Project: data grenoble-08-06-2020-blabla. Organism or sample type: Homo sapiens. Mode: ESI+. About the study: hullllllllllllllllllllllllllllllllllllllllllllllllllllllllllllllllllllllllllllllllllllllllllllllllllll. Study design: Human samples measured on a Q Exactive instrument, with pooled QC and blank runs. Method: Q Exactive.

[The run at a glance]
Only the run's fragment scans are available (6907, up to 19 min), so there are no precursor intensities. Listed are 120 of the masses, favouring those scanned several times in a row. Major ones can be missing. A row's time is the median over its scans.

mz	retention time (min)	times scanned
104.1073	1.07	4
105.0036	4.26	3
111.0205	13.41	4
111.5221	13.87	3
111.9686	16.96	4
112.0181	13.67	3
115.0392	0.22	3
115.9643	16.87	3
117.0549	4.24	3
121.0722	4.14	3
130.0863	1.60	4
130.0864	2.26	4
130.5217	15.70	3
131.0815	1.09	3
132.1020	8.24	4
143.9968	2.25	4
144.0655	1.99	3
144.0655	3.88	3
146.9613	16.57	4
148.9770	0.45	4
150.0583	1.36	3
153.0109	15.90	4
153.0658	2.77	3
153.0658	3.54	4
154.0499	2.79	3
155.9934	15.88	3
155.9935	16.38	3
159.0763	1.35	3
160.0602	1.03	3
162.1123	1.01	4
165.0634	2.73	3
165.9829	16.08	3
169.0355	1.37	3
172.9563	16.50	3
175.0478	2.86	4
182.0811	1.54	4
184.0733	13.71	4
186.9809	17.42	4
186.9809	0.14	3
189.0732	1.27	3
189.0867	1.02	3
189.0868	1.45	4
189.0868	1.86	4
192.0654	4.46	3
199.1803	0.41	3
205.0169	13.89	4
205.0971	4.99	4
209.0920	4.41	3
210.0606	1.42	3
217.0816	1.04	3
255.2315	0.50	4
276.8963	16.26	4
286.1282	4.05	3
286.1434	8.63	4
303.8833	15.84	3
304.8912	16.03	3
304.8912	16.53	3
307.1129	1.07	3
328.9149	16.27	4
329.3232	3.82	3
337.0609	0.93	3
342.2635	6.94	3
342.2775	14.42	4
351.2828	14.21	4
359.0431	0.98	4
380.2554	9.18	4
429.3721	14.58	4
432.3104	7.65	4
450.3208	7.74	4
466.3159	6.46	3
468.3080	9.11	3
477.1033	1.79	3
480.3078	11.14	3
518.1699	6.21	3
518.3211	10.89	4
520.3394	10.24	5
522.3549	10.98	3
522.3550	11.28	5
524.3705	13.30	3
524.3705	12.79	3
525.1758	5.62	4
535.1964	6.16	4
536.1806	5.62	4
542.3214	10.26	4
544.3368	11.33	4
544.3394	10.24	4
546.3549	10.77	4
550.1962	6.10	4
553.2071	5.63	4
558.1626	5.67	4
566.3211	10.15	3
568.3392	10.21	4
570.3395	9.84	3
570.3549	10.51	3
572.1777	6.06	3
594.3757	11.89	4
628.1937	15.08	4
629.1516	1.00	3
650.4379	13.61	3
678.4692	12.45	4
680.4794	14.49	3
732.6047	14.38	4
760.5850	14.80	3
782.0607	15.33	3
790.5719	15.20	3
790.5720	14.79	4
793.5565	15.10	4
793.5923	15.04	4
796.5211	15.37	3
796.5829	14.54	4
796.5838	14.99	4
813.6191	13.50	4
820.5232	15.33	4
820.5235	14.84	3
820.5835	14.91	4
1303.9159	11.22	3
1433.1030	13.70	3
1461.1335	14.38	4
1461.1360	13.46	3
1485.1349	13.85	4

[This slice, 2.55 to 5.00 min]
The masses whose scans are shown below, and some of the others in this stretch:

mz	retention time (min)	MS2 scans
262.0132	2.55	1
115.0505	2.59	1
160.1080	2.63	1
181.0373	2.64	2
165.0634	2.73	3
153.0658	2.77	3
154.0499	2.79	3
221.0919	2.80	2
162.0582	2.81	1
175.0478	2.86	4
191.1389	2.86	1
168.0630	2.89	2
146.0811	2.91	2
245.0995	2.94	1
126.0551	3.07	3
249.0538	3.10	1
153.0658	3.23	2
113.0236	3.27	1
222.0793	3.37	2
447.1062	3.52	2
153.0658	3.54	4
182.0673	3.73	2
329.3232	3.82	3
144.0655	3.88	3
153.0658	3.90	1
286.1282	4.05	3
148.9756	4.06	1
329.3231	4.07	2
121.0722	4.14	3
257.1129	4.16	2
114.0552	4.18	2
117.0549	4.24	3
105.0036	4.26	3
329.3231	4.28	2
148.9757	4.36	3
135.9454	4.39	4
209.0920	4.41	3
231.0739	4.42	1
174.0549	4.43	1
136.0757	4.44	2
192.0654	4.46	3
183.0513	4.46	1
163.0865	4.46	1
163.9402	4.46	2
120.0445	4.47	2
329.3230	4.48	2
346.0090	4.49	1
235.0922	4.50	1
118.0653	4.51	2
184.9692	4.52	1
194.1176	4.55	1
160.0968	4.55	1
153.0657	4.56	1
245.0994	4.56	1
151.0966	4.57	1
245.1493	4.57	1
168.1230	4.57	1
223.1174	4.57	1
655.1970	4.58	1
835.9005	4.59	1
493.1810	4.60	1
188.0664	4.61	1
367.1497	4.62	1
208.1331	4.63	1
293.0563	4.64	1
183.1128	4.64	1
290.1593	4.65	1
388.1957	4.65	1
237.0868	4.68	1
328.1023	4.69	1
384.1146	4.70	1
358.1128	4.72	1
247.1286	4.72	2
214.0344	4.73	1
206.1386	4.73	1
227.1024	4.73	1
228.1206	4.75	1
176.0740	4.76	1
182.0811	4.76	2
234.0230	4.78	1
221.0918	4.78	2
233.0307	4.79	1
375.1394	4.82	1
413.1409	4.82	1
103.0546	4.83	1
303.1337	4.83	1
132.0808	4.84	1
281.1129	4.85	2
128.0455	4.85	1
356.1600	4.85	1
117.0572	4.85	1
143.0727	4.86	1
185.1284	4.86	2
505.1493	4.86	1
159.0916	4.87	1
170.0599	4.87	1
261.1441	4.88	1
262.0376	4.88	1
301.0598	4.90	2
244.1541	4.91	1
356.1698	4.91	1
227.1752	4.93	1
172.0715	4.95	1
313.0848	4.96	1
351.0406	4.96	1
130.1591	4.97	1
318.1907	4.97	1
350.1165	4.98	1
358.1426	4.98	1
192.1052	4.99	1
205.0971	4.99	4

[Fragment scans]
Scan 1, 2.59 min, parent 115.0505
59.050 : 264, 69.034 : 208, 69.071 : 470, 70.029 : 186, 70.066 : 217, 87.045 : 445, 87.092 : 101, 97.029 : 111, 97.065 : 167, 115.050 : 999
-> C4H7N2O2+; most likely C4H6N2O2 as [M+H]+. No structure assigned.

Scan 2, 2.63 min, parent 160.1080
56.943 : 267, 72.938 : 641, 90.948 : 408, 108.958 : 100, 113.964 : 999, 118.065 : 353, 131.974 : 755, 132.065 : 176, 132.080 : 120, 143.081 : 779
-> Best ion formula, uncertain: C6H14N3O2+. Another ion of the same compound would help confirm this. Some main peaks are unassigned, so the spectrum may be mixed.

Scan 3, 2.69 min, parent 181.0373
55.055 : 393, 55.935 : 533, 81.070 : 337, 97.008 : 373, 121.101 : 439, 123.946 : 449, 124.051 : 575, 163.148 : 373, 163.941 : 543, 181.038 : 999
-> Best ion formula, uncertain: C6H10KN2O2+. Another ion of the same compound would help confirm this.

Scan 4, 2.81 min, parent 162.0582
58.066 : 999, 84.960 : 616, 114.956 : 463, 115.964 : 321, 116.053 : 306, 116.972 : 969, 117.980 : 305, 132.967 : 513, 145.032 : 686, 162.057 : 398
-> C6H12NO2S+; most likely C6H11NO2S as [M+H]+. No structure assigned.

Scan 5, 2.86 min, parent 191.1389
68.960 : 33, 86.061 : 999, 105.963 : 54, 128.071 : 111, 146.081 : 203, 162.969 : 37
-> C8H19N2O3+; most likely C8H18N2O3 as [M+H]+. No structure assigned.
Peaks:
- m/z 86.061 C4H8NO+ loss of C4H11NO2
- m/z 128.071 C6H10NO2+
- m/z 146.081 C6H12NO3+ loss of C2H7N

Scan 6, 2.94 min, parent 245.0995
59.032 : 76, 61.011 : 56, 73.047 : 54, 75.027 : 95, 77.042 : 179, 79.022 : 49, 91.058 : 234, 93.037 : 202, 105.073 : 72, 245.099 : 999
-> Ranked ion formulas (unconfirmed): C15H17OS+ 0.59. If C15H17OS+: peaks explained: 93.037 C3H9OS+, 91.058 C4H11S+, 79.022 C2H7OS+, 77.042 C3H9S+, 75.027 C3H7S+, 61.011 C2H5S+.

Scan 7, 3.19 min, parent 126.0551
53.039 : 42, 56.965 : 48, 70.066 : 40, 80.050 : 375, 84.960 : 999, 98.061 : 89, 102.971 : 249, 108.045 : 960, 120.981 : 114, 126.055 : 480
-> C6H8NO2+; most likely C6H7NO2 as [M+H]+. No structure assigned.

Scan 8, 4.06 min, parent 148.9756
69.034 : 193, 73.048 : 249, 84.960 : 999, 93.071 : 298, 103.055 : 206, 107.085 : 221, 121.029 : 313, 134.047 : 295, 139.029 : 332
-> Precursor loses CH2O2 + H2O to 84.960.

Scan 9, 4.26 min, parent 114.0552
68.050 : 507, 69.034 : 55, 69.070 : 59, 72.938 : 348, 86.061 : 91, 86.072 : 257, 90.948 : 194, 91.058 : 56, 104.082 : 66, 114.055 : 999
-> C5H8NO2+; most likely C5H7NO2 as [M+H]+. No structure assigned.

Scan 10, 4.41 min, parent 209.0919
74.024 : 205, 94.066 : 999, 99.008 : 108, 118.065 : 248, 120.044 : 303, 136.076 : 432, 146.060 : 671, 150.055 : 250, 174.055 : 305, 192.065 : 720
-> Neutral formula C10H12N2O3 ([M+H]+); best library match Kynurenine, SMILES Nc1ccccc1C(=O)CC(N)C(=O)O. Compound class: Organic oxygen compounds > Organooxygen compounds.
Peaks:
- m/z 74.024 C2H4NO2+ loss of C8H9NO
- m/z 94.066 C6H8N+ from *c1ccccc1N
- m/z 99.008 C4H3O3+ loss of C6H10N2
- m/z 118.065 C8H8N+ loss of C2H5NO3
- m/z 120.044 C7H6NO+ from *C(=O)c1ccccc1N
- m/z 136.076 C8H10NO+ from *CC(=O)c1ccccc1N
- m/z 146.060 C9H8NO+ loss of CH5NO2
- m/z 150.055 C8H8NO2+ loss of C2H5NO
- m/z 174.055 C10H8NO2+ loss of H2O + NH3
- m/z 192.065 C10H10NO3+ loss of NH3

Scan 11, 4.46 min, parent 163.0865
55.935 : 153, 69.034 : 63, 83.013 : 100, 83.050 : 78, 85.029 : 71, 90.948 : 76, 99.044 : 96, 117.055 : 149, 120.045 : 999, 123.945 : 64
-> Best ion formula, uncertain: C9H11N2O+.
Peaks:
- m/z 69.034 C4H5O+ loss of C5H6N2
- m/z 83.050 C5H7O+ loss of C4H4N2
- m/z 120.045 C7H6NO+ loss of C2H5N

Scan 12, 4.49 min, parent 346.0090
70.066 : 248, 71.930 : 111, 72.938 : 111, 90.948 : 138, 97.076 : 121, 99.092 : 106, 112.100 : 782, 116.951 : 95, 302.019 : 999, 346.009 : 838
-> Probably not a sample metabolite as such: iron adduct ion, FeC10H14N2O8+.

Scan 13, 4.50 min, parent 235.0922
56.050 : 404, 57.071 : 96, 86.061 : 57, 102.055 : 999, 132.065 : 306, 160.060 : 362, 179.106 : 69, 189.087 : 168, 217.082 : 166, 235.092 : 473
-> [M+H]+ of C8H14N2O6, probably Ethylenediaminetriacetic acid, O=C(O)CNCCN(CC(=O)O)CC(=O)O. Class: Carboxylic acids and derivatives.
Peaks:
- m/z 56.050 C3H6N+ loss of C5H9NO6
- m/z 57.071 C4H9+ loss of C4H6N2O6
- m/z 86.061 C4H8NO+ loss of C4H7NO5
- m/z 102.055 C4H8NO2+ from *CCNCC(=O)O
- m/z 132.065 C5H10NO3+ loss of C3H5NO3
- m/z 160.060 C6H10NO4+ from *CCN(CC(=O)O)CC(=O)O
- m/z 189.087 C7H13N2O4+ loss of CH2O2
- m/z 217.082 C8H13N2O5+ loss of H2O
- m/z 235.092 precursor
Possible structures for C8H14N2O6 [M+H]+ (probability):
- Ethylenediaminetriacetic acid, O=C(O)CNCCN(CC(=O)O)CC(=O)O, p=70%
- other, p=30%

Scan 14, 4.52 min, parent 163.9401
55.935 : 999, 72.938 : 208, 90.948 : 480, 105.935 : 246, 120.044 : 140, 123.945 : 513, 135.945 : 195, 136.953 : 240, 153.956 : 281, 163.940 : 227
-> Likely inorganic or metal-containing ion.

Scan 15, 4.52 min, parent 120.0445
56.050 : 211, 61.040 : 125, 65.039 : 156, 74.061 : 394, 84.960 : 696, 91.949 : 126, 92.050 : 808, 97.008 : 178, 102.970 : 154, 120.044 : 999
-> Tentatively 2-Aminobenzoic acid, Nc1ccccc1C(=O)O or a related isomer (C7H7NO2, [M+H-H2O]+).

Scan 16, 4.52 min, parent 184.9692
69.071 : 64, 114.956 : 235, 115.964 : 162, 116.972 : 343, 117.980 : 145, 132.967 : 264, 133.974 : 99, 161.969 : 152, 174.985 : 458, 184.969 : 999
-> Likely inorganic or metal-containing ion.

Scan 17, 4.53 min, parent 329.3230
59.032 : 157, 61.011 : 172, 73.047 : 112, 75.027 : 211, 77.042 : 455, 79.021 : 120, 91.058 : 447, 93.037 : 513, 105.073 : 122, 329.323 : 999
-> Unassigned.

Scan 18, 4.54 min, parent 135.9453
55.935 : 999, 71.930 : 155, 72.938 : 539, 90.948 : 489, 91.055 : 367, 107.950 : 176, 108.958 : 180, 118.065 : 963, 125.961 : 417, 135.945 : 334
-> Likely inorganic or metal-containing ion.

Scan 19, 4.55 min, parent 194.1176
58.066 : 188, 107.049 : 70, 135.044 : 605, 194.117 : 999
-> Tentatively (4-carboxyphenyl)methyl-trimethylazanium, C[N+](C)(C)Cc1ccc(C(=O)O)cc1 (C11H16NO2, [M]+).
Peaks:
- m/z 58.066 C3H8N+ loss of C8H8O2
- m/z 107.049 C7H7O+ loss of C4H9NO
- m/z 135.044 C8H7O2+ loss of C3H9N
- m/z 194.117 precursor
Possible structures for C11H16NO2 [M]+ (probability):
- (4-carboxyphenyl)methyl-trimethylazanium, C[N+](C)(C)Cc1ccc(C(=O)O)cc1, p=58%
- (3-carboxyphenyl)methyl-trimethylazanium, C[N+](C)(C)Cc1cccc(C(=O)O)c1, p=6%
- other, p=36%

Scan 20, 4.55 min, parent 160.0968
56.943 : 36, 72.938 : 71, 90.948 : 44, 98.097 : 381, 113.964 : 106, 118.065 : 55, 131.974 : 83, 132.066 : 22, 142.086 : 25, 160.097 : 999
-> Best ion formula, uncertain: C7H14NO3+.
Peaks:
- m/z 98.097 C6H12N+ loss of CH2O3
- m/z 132.066 C5H10NO3+ loss of C2H4
- m/z 142.086 C7H12NO2+ loss of H2O
- m/z 160.097 precursor
Possible structures for C7H13NO3 [M+H]+ (probability):
- Betonicine, C[N+]1(C)CC(O)CC1C(=O)[O-], p=15%
- other, p=85%

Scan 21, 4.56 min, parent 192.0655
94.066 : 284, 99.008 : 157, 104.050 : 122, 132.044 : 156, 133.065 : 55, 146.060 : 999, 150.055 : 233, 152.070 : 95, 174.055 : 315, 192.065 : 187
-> Comes out with scan 10, and together they fit one molecule, C10H12N2O3, as [M+H]+ there and [M+H-NH3]+ here. The ion is then C10H10NO3+.
Peaks:
- m/z 94.066 C6H8N+ loss of C4H2O3
- m/z 99.008 C4H3O3+ loss of C6H7N
- m/z 104.050 C7H6N+ loss of C3H4O3
- m/z 132.044 C8H6NO+ loss of C2H4O2
- m/z 133.065 C9H9O+ loss of CHNO2
- m/z 146.060 C9H8NO+ loss of CH2O2
- m/z 150.055 C8H8NO2+ loss of C2H2O
- m/z 174.055 C10H8NO2+ loss of H2O
- m/z 192.065 precursor

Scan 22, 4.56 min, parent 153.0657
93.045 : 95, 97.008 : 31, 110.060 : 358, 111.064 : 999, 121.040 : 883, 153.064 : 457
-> Precursor loses CH4O to 121.040, HNCO to 110.060. Small ions: 121.040 C6H5N2O+, 110.060 C6H8NO+, 93.045 C5H5N2+.

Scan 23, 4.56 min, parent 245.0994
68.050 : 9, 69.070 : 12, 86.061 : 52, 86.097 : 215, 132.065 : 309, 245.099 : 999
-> Small ions: 86.061 C4H8NO+.

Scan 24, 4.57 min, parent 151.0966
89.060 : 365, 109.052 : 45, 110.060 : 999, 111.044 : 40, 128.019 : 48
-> Ion formula C6H15O4+; adduct and structure open. Some main peaks are unassigned, so the spectrum may be mixed.

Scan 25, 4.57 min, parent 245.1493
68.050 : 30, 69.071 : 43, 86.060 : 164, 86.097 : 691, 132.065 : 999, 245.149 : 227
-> [M+H]+ of C11H20N2O4; probably CC(C)CC(N)C(=O)N1CC(O)CC1C(=O)O or a near isomer. Class: Carboxylic acids and derivatives.
Peaks:
- m/z 69.071 C5H9+ loss of C6H12N2O4
- m/z 86.060 C4H8NO+ loss of C7H13NO3
- m/z 86.097 C5H12N+ loss of C6H9NO4
- m/z 132.065 C5H10NO3+ loss of C6H11NO
- m/z 245.149 precursor

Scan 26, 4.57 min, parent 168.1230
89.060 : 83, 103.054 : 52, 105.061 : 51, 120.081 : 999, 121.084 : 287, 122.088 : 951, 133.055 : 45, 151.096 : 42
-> Ion formula C6H18NO4+; adduct and structure open. This scan alone may not settle the call. Some main peaks are unassigned, so the spectrum may be mixed.

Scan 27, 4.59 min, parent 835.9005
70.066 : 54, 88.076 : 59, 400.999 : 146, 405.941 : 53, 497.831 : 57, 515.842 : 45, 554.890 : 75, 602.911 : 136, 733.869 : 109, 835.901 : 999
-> Small ions: 88.076 C4H10NO+, 70.066 C4H8N+. Commonly read as 70.066 (proline immonium), though other structures fit.

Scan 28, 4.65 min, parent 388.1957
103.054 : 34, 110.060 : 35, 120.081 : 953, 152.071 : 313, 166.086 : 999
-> Small ions: 152.071 C8H10NO2+, 120.081 C8H10N+. Commonly read as 120.081 (phenylalanine immonium), though other structures fit.

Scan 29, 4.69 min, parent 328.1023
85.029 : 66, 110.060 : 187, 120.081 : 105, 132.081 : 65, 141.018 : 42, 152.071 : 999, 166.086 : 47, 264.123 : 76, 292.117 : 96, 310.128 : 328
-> Tentatively Acetaminophen glucuronide, CC(=O)Nc1ccc(OC2OC(C(=O)O)C(O)C(O)C2O)cc1 or a related isomer (C14H17NO8, [M+H]+).
Peaks:
- m/z 85.029 C4H5O2+
- m/z 110.060 C6H8NO+
- m/z 120.081 C8H10N+
- m/z 132.081 C9H10N+ loss of C5H8O8
- m/z 141.018 C6H5O4+ loss of C8H13NO4
- m/z 152.071 C8H10NO2+ loss of C6H8O6
- m/z 166.086 C9H12NO2+ loss of C5H6O6

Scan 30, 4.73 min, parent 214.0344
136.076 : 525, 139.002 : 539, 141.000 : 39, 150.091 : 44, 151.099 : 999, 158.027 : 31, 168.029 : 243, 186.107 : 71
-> Ion formula C8H8NO6+; adduct and structure open. This scan alone may not settle the call. Some main peaks are unassigned, so the spectrum may be mixed.

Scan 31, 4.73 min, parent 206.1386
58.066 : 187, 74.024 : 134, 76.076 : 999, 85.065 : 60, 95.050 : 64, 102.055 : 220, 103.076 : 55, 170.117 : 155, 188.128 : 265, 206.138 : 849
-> Neutral formula C9H19NO4 ([M+H]+); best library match Dexpanthenol, SMILES CC(C)(CO)C(O)C(=O)NCCCO. Stereochemistry is not determined. (Lipids and lipid-like molecules / Fatty Acyls).
Peaks:
- m/z 58.066 C3H8N+ loss of C6H12O4
- m/z 74.024 C2H4NO2+ loss of C7H16O2
- m/z 76.076 C3H10NO+ loss of C6H10O3
- m/z 85.065 C5H9O+ loss of C4H11NO3
- m/z 95.050 C6H7O+
- m/z 102.055 C4H8NO2+ from *C(=O)NCCCO
- m/z 103.076 C5H11O2+ from *C(O)C(C)(C)CO
- m/z 170.117 C9H16NO2+ loss of 2 H2O
- m/z 188.128 C9H18NO3+ loss of H2O
- m/z 206.138 precursor

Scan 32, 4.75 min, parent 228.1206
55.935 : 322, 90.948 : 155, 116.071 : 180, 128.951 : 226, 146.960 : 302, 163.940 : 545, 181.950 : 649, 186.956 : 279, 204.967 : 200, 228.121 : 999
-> Comes out with scan 31, and the two masses fit one molecule, C9H19NO4, as [M+H]+ there and [M+Na]+ here. That would make the ion C9H19NNaO4+.

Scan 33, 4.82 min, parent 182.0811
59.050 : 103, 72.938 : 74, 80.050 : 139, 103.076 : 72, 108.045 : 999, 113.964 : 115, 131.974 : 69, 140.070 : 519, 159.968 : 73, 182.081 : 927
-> C9H12NO3+; most likely C9H11NO3 as [M+H]+. No structure assigned.
Peaks:
- m/z 59.050 C3H7O+ loss of C6H5NO2
- m/z 80.050 C5H6N+ loss of C4H6O3
- m/z 108.045 C6H6NO+ loss of C3H6O2
- m/z 140.070 C7H10NO2+ loss of C2H2O
- m/z 182.081 precursor
Possible structures for C9H11NO3 [M+H]+ (probability):
- N-(4-hydroxy-3-methoxyphenyl)acetamide, COc1cc(NC(C)=O)ccc1O, p=49%
- other, p=51%

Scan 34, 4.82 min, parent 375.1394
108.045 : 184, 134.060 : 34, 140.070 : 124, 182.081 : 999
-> Tentatively COc1cc(NC(C)=O)ccc1OC1OC(C(=O)O)C(O)C(O)C1O or a related isomer (C15H19NO9, [M+NH4]+). Class: Organooxygen compounds.
Peaks:
- m/z 108.045 C6H6NO+
- m/z 140.070 C7H10NO2+
- m/z 182.081 C9H12NO3+ loss of C6H11NO6

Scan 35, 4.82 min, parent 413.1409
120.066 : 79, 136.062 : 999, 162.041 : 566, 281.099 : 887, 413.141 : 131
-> [M+H]+ of C15H20N6O8, probably N6-Threonylcarbamoyladenosine, CC(O)C(NC(=O)Nc1ncnc2c1ncn2C1OC(CO)C(O)C1O)C(=O)O. Class: Purine nucleosides.
Peaks:
- m/z 120.066 C4H10NO3+ from *NC(C(=O)O)C(C)O
- m/z 281.099 C9H17N2O8+ loss of C6H4N4
- m/z 413.141 precursor
Possible structures for C15H20N6O8 [M+H]+ (probability):
- N6-Threonylcarbamoyladenosine, CC(O)C(NC(=O)Nc1ncnc2c1ncn2C1OC(CO)C(O)C1O)C(=O)O, p=76%
- other, p=24%

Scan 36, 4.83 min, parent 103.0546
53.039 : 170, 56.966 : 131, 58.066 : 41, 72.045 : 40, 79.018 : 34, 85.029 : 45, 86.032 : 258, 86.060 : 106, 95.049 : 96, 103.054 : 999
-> Unknown.

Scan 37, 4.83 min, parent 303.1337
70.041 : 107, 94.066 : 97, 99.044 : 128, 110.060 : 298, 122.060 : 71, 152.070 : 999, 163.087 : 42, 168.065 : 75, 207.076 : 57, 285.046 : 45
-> Best ion formula, uncertain: C16H19N2O4+.
Peaks:
- m/z 94.066 C6H8N+
- m/z 99.044 C5H7O2+
- m/z 110.060 C6H8NO+ loss of C10H11NO3
- m/z 122.060 C7H8NO+ loss of C9H11NO3
- m/z 152.070 C8H10NO2+ loss of C8H9NO2
- m/z 163.087 C9H11N2O+ loss of C7H8O3
- m/z 168.065 C8H10NO3+ loss of C8H9NO

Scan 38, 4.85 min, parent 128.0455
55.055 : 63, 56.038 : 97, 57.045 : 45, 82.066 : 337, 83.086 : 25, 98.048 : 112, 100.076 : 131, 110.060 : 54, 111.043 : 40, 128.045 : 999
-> Best ion formula, uncertain: C4H6N3O2+.

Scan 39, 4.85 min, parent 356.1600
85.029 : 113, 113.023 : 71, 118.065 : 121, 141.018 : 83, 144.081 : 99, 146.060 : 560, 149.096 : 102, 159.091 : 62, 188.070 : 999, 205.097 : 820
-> Best ion formula, uncertain: C19H22N3O4+.
Peaks:
- m/z 85.029 C4H5O2+
- m/z 113.023 C5H5O3+
- m/z 118.065 C8H8N+
- m/z 141.018 C6H5O4+
- m/z 144.081 C10H10N+
- m/z 146.060 C9H8NO+
- m/z 149.096 C10H13O+
- m/z 159.091 C10H11N2+ loss of C9H11NO4
- m/z 188.070 C11H10NO2+ loss of C8H12N2O2
- m/z 205.097 C11H13N2O2+ loss of C8H9NO2
Possible structures for C19H21N3O4 [M+H]+ (probability):
- Cc1noc(C)c1CCC(=O)NC(Cc1c[nH]c2ccccc12)C(=O)O, p=20%
- Cc1ncc(CO)c(CNC(Cc2c[nH]c3ccccc23)C(=O)O)c1O, p=4%
- other, p=76%

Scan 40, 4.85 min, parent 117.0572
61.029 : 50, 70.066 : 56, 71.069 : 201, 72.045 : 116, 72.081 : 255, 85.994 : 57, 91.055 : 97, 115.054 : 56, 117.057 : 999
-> Unassigned.

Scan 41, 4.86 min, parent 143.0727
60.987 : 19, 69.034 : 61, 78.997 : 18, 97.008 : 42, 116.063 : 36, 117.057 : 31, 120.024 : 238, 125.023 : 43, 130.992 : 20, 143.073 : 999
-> Precursor loses HCN to 116.063. Small ions: 69.034 C4H5O+.

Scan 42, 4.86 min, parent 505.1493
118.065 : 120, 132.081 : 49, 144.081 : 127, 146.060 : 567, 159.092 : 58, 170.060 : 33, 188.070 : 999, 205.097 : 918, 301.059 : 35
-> Small ions: 159.092 C10H11N2+, 144.081 C10H10N+, 118.065 C8H8N+.

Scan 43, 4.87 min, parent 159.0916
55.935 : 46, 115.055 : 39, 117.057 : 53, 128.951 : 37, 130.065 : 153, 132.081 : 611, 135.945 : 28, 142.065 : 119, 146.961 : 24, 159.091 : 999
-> C10H11N2+; most likely C10H10N2 as [M+H]+. No structure assigned.
Peaks:
- m/z 115.055 C9H7+ loss of CH4N2
- m/z 130.065 C9H8N+ loss of CH3N
- m/z 132.081 C9H10N+ loss of HCN
- m/z 142.065 C10H8N+ loss of NH3
- m/z 159.091 precursor
Possible structures for C10H10N2 [M+H]+ (probability):
- 1,2,3,4-tetrahydropyrrolo[2,3-b]indole, c1ccc2c3c([nH]c2c1)NCC3, p=15%
- other, p=85%

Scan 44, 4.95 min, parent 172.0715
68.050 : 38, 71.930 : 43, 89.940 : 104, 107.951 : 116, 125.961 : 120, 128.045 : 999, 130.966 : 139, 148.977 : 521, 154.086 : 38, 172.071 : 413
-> Metronidazole, Cc1ncc([N+](=O)[O-])n1CCO; C6H9N3O3, [M+H]+. No standard was run.

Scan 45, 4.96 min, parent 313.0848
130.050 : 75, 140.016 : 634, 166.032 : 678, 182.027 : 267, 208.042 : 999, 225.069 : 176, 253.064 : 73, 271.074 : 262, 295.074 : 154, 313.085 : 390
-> [M+H]+ of C13H16N2O5S, probably Acetaminophen mercapturate, CC(=O)Nc1ccc(O)c(SCC(NC(C)=O)C(=O)O)c1. Class: Carboxylic acids and derivatives.
Peaks:
- m/z 130.050 C5H8NO3+ from *CC(NC(C)=O)C(=O)O
- m/z 140.016 C6H6NOS+ loss of C7H11NO4
- m/z 166.032 C8H8NOS+ loss of C5H9NO4
- m/z 182.027 C8H8NO2S+ from *Sc1cc(NC(C)=O)ccc1O
- m/z 208.042 C10H10NO2S+ loss of C3H7NO3
- m/z 313.085 precursor
Possible structures for C13H16N2O5S [M+H]+ (probability):
- Acetaminophen mercapturate, CC(=O)Nc1ccc(O)c(SCC(NC(C)=O)C(=O)O)c1, p=75%
- other, p=25%

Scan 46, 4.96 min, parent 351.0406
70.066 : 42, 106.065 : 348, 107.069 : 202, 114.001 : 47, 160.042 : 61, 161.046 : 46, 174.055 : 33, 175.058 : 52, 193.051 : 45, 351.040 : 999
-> Appears at about the same time as scan 45, and together they fit one molecule, C13H16N2O5S, as [M+H]+ there and [M+K]+ here. Tentatively Acetaminophen mercapturate, CC(=O)Nc1ccc(O)c(SCC(NC(C)=O)C(=O)O)c1 (C13H16N2O5S, [M+K]+). Class: Carboxylic acids and derivatives. Another ion of the same compound would help confirm this.
Peaks:
- m/z 70.066 C4H8N+
- m/z 106.065 C7H8N+
- m/z 114.001 C4H4NOS+
- m/z 160.042 C6H10NO2S+ loss of C7H6KNO3
- m/z 174.055 C10H8NO2+ loss of C3H8KNO3S
- m/z 175.058 C11H11S+ loss of C2H5KN2O5
- m/z 193.051 C10H9O4+ loss of C3H7KN2OS
- m/z 351.040 precursor

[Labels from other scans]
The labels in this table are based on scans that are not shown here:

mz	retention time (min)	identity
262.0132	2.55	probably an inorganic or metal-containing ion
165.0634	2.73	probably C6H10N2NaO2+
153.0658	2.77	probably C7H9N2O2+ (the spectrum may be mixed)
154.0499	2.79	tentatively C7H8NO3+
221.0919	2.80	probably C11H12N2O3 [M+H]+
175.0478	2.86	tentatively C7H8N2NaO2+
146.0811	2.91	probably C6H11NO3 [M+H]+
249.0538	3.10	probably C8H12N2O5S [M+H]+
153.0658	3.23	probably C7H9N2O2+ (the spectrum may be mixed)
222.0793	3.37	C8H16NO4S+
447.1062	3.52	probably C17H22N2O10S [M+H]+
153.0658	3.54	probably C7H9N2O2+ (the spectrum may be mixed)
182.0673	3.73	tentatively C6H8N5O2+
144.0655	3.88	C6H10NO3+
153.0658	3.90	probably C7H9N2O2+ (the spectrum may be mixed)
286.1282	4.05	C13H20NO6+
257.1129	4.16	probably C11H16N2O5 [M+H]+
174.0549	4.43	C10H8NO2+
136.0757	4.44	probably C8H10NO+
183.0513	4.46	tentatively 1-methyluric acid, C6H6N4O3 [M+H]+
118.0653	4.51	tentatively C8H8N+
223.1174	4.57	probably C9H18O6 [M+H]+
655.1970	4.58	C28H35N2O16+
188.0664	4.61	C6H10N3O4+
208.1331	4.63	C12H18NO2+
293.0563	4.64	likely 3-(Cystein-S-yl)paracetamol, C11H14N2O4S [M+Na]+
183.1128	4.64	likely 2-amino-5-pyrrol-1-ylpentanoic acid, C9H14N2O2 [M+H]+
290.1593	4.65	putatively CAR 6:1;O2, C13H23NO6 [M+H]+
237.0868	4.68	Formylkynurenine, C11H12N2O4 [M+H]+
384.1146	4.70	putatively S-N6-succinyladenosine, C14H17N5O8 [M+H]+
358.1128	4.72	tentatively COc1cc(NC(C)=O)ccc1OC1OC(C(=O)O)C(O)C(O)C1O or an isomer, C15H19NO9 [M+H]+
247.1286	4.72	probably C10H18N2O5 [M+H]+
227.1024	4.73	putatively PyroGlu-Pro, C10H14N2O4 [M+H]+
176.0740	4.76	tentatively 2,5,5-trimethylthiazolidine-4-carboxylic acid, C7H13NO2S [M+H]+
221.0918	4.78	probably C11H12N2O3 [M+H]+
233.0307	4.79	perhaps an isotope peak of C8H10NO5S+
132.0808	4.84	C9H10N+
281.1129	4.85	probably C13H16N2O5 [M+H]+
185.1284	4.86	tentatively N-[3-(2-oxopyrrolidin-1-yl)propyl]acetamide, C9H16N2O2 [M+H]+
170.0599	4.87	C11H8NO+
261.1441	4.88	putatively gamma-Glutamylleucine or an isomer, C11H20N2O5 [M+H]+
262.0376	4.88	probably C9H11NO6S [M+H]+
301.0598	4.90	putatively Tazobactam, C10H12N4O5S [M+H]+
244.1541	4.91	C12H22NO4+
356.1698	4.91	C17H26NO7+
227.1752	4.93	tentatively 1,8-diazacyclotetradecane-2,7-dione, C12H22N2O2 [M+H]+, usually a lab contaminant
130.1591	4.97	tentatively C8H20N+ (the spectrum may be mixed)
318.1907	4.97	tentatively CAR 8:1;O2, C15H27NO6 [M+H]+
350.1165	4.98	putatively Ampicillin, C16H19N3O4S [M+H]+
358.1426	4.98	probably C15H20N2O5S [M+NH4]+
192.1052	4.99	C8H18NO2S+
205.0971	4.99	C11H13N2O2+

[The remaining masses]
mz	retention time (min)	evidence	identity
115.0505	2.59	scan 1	probably C4H6N2O2 [M+H]+
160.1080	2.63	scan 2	tentatively C6H14N3O2+ (the spectrum may be mixed)
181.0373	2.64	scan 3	tentatively C6H10KN2O2+
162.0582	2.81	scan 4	probably C6H11NO2S [M+H]+
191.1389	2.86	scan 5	probably C8H18N2O3 [M+H]+
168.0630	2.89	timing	probably [M+Na]+ of the molecule that gives 146.0811 (C6H11NO3)
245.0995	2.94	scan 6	not assigned
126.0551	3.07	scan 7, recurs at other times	probably C6H7NO2 [M+H]+ (perhaps background, or a peak's tail)
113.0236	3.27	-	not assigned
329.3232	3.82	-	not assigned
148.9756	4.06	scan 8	not assigned
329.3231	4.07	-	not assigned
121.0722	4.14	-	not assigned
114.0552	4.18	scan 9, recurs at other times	probably C5H7NO2 [M+H]+ (perhaps background, or a peak's tail)
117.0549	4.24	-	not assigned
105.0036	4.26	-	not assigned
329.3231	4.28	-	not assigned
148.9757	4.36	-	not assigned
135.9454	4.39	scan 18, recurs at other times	probably an inorganic or metal-containing ion (perhaps background, or a peak's tail)
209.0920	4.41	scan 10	putatively Kynurenine, C10H12N2O3 [M+H]+
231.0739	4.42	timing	probably [M+Na]+ of the molecule that gives 209.0920 (putatively Kynurenine)
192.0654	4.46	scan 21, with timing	probably [M+H-NH3]+ of the molecule that gives 209.0920 (putatively Kynurenine)
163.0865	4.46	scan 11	tentatively C9H11N2O+
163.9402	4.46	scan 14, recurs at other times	probably an inorganic or metal-containing ion (perhaps background, or a peak's tail)
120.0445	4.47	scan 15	tentatively 2-Aminobenzoic acid or an isomer, C7H7NO2 [M+H-H2O]+
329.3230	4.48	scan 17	not assigned
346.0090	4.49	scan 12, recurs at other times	probably an iron adduct ion (perhaps background, or a peak's tail)
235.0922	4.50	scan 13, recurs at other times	likely Ethylenediaminetriacetic acid, C8H14N2O6 [M+H]+ (perhaps background, or a peak's tail)
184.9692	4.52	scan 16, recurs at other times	probably an inorganic or metal-containing ion (perhaps background, or a peak's tail)
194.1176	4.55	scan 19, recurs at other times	tentatively (4-carboxyphenyl)methyl-trimethylazanium, C11H16NO2 [M]+, usually a lab contaminant (perhaps background, or a peak's tail)
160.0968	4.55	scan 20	tentatively C7H14NO3+
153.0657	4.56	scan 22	not assigned
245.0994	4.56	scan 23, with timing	probably [M+Na]+ of the molecule that gives 223.1174 (C9H18O6)
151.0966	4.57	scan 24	probably C6H15O4+ (the spectrum may be mixed)
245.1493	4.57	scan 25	likely CC(C)CC(N)C(=O)N1CC(O)CC1C(=O)O or an isomer, C11H20N2O4 [M+H]+
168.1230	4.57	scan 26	probably C6H18NO4+ (the spectrum may be mixed)
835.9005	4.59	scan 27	not assigned
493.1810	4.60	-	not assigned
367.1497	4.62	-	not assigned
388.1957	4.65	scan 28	not assigned
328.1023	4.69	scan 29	tentatively Acetaminophen glucuronide or an isomer, C14H17NO8 [M+H]+
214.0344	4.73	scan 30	probably C8H8NO6+ (the spectrum may be mixed)
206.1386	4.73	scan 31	putatively Dexpanthenol, C9H19NO4 [M+H]+
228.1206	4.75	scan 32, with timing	probably [M+Na]+ of the molecule that gives 206.1386 (putatively Dexpanthenol)
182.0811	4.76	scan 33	probably C9H11NO3 [M+H]+
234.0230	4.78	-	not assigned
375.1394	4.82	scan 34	tentatively COc1cc(NC(C)=O)ccc1OC1OC(C(=O)O)C(O)C(O)C1O or an isomer, C15H19NO9 [M+NH4]+
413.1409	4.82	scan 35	likely N6-Threonylcarbamoyladenosine, C15H20N6O8 [M+H]+
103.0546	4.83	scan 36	not assigned
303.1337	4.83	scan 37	tentatively C16H19N2O4+
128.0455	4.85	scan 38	tentatively C4H6N3O2+
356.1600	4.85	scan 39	tentatively C19H22N3O4+
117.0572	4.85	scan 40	not assigned
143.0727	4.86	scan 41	not assigned
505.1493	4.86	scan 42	not assigned
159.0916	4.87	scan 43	probably C10H10N2 [M+H]+
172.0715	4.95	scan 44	likely Metronidazole, C6H9N3O3 [M+H]+
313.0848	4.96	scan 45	likely Acetaminophen mercapturate, C13H16N2O5S [M+H]+
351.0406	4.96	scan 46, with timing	probably [M+K]+ of the molecule that gives 313.0848 (likely Acetaminophen mercapturate)

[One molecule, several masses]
- At 2.91 min, 2 masses probably come from one molecule, C6H11NO3: 146.0811 [M+H]+ and 168.0630 [M+Na]+.
- At 4.41 min, 3 masses probably come from one molecule, putatively Kynurenine (C10H12N2O3): 209.0920 [M+H]+, 231.0739 [M+Na]+ and 192.0654 [M+H-NH3]+.
- At 4.57 min, 2 masses probably come from one molecule, C9H18O6: 223.1174 [M+H]+ and 245.0994 [M+Na]+.
- At 4.73 min, 2 masses probably come from one molecule, putatively Dexpanthenol (C9H19NO4): 206.1386 [M+H]+ and 228.1206 [M+Na]+.
- At 4.96 min, 2 masses probably come from one molecule, likely Acetaminophen mercapturate (C13H16N2O5S): 313.0848 [M+H]+ and 351.0406 [M+K]+.